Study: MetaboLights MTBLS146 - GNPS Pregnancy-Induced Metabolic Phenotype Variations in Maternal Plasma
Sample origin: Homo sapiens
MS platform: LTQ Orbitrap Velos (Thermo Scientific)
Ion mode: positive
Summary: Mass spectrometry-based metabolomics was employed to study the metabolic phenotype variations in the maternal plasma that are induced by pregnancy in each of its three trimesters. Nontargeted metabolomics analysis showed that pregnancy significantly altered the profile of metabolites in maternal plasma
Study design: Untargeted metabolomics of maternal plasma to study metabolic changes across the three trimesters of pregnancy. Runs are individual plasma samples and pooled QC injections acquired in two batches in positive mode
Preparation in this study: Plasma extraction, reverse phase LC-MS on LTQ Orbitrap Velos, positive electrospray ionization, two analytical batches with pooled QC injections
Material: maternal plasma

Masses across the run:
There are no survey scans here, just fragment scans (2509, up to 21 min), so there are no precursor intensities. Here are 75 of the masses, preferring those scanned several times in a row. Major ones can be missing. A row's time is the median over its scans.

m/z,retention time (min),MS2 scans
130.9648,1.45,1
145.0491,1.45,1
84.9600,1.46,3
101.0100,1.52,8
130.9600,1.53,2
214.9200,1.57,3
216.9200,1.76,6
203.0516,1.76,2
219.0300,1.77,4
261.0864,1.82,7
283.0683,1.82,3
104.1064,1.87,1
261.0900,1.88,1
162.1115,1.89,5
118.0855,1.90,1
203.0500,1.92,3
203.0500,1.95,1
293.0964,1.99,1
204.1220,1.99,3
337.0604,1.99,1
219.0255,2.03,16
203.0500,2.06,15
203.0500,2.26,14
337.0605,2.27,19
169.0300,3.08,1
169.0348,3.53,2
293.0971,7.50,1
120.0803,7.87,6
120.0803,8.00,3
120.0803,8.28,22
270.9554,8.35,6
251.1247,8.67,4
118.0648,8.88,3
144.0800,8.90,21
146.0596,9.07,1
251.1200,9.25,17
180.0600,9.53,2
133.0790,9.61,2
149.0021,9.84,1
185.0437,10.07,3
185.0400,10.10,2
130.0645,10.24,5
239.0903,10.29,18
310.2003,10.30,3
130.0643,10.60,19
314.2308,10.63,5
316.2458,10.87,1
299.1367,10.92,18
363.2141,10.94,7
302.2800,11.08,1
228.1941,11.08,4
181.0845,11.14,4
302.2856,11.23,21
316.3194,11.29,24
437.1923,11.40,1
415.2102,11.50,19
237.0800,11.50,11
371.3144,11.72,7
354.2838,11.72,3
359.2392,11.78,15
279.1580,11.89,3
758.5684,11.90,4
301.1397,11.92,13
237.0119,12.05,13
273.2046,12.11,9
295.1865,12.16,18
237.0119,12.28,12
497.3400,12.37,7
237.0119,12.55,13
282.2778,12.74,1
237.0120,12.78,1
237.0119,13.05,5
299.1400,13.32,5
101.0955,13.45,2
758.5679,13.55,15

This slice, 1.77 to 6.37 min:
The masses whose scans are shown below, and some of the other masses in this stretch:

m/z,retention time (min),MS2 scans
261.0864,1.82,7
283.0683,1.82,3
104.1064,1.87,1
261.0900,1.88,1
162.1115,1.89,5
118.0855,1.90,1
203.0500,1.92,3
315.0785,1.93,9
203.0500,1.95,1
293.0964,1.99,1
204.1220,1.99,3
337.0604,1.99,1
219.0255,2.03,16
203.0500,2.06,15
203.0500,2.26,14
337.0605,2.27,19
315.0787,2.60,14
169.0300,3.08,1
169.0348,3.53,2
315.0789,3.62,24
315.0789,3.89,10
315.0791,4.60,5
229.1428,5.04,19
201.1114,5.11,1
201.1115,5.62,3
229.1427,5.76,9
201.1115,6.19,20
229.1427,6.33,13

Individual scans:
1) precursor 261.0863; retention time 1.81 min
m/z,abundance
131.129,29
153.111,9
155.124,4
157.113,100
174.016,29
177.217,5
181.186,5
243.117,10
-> The ion is C8H18N2NaO4S+. A better scan would help confirm this. Much of the strong signal is not assigned to this ion.

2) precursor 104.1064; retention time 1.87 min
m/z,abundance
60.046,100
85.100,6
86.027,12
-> Ion formula probably C5H14NO+. A better scan would help confirm this. Much of the strong signal is not assigned to this ion.

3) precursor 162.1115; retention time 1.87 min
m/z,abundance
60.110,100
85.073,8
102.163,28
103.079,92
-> Ion formula probably C7H16NO3+. A better scan would help confirm this. Much of the strong signal is not assigned to this ion.

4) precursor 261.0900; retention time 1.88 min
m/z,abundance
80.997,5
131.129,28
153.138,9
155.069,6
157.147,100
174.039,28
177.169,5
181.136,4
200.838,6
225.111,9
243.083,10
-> Ion formula probably C8H18N2NaO4S+. A better scan would help confirm this. Much of the strong signal is not assigned to this ion.

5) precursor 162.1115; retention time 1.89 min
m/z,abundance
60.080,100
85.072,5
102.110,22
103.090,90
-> Ion formula probably C7H16NO3+. A better scan would help confirm this. Much of the strong signal is not assigned to this ion.

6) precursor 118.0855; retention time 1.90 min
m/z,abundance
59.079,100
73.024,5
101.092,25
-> Ion formula probably C5H12NO2+. Much of the strong signal is not assigned to this ion.

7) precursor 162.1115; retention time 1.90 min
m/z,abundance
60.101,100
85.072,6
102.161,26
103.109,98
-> Ion formula probably C7H16NO3+. A better scan would help confirm this. Much of the strong signal is not assigned to this ion.

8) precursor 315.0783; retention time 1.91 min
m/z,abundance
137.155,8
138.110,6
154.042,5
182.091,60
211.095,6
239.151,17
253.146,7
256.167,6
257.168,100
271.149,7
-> Ion formula probably C10H16N2NaO8+. A better scan would help confirm this. Much of the strong signal is not assigned to this ion.

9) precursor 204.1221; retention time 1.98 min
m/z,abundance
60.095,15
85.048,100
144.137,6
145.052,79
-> The ion is C9H18NO4+. A better scan would help confirm this.

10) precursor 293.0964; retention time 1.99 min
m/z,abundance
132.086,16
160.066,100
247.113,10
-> The ion is C10H17N2O8+. A better scan would help confirm this. Much of the strong signal is not assigned to this ion.

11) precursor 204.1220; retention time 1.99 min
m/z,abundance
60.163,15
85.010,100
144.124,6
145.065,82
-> Ion formula probably C9H18NO4+. A better scan would help confirm this. Much of the strong signal is not assigned to this ion.

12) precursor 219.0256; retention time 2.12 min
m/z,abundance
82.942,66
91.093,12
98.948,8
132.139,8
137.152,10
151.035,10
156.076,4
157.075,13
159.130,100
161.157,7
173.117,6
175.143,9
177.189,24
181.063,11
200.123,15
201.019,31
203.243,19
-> Reads as inorganic or metal-containing ion. A better scan would help confirm this.

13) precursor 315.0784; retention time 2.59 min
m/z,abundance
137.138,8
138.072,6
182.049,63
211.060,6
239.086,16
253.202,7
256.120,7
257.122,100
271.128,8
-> Ion formula probably C10H16N2NaO8+. A better scan would help confirm this. Much of the strong signal is not assigned to this ion.

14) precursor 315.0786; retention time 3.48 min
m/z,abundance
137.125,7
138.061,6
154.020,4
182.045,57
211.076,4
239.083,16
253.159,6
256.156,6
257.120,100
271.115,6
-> Ion formula probably C10H16N2NaO8+. A better scan would help confirm this. Much of the strong signal is not assigned to this ion.

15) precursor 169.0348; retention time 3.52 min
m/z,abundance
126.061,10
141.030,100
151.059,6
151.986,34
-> Ion formula probably C5H5N4O3+. A better scan would help confirm this.

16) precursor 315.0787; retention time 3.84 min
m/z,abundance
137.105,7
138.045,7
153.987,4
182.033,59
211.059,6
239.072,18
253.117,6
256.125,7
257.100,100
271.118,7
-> Ion formula probably C10H16N2NaO8+. A better scan would help confirm this. Much of the strong signal is not assigned to this ion.

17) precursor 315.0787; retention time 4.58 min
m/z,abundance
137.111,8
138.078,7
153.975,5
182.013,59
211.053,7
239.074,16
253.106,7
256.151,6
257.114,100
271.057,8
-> Ion formula probably C10H16N2NaO8+. A better scan would help confirm this. Much of the strong signal is not assigned to this ion.

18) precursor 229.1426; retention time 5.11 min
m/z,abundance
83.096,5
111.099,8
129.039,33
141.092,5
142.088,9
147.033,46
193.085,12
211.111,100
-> Ion formula probably C12H21O4+. A better scan would help confirm this. Much of the strong signal is not assigned to this ion.

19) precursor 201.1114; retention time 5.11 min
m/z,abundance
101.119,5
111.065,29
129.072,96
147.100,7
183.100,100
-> Ion formula probably C10H17O4+. A better scan would help confirm this.

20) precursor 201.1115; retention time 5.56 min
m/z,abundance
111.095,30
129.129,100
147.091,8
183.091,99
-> Ion formula probably C10H17O4+. A better scan would help confirm this. Much of the strong signal is not assigned to this ion.

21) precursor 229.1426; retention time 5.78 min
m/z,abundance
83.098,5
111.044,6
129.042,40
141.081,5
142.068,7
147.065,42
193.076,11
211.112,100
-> The ion is C12H21O4+. A better scan would help confirm this. Much of the strong signal is not assigned to this ion.

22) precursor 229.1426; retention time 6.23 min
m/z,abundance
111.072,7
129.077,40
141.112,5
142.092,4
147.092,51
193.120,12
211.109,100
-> Ion formula probably C12H21O4+. A better scan would help confirm this. Much of the strong signal is not assigned to this ion.

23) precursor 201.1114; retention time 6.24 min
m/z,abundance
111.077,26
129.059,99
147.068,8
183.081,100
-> Ion formula probably C10H17O4+. A better scan would help confirm this. Much of the strong signal is not assigned to this ion.

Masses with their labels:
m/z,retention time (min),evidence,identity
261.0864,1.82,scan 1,probably C8H18N2NaO4S+ (the spectrum may be mixed)
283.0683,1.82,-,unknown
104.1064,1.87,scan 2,tentatively C5H14NO+ (the spectrum may be mixed)
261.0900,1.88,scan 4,tentatively C8H18N2NaO4S+ (the spectrum may be mixed)
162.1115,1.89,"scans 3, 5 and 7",tentatively C7H16NO3+ (the spectrum may be mixed)
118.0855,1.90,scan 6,tentatively C5H12NO2+ (the spectrum may be mixed)
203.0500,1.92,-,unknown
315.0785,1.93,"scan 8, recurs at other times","tentatively C10H16N2NaO8+ (the spectrum may be mixed) (perhaps background, or a peak's tail)"
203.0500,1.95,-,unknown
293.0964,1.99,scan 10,probably C10H17N2O8+ (the spectrum may be mixed)
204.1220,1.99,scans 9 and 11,probably C9H18NO4+
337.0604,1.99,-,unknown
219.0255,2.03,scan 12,probably an inorganic or metal-containing ion
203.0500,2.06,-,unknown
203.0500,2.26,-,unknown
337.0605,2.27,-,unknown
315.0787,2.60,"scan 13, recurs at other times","tentatively C10H16N2NaO8+ (the spectrum may be mixed) (perhaps background, or a peak's tail)"
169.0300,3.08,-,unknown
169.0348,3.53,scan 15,tentatively C5H5N4O3+
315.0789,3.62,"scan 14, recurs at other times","tentatively C10H16N2NaO8+ (the spectrum may be mixed) (perhaps background, or a peak's tail)"
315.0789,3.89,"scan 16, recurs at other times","tentatively C10H16N2NaO8+ (the spectrum may be mixed) (perhaps background, or a peak's tail)"
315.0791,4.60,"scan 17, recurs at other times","tentatively C10H16N2NaO8+ (the spectrum may be mixed) (perhaps background, or a peak's tail)"
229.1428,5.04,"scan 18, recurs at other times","tentatively C12H21O4+ (the spectrum may be mixed) (perhaps background, or a peak's tail)"
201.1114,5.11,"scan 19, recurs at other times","tentatively C10H17O4+ (perhaps background, or a peak's tail)"
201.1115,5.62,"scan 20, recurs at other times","tentatively C10H17O4+ (the spectrum may be mixed) (perhaps background, or a peak's tail)"
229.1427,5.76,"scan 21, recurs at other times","probably C12H21O4+ (the spectrum may be mixed) (perhaps background, or a peak's tail)"
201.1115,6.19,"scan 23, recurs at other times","tentatively C10H17O4+ (the spectrum may be mixed) (perhaps background, or a peak's tail)"
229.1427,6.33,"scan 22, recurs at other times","tentatively C12H21O4+ (the spectrum may be mixed) (perhaps background, or a peak's tail)"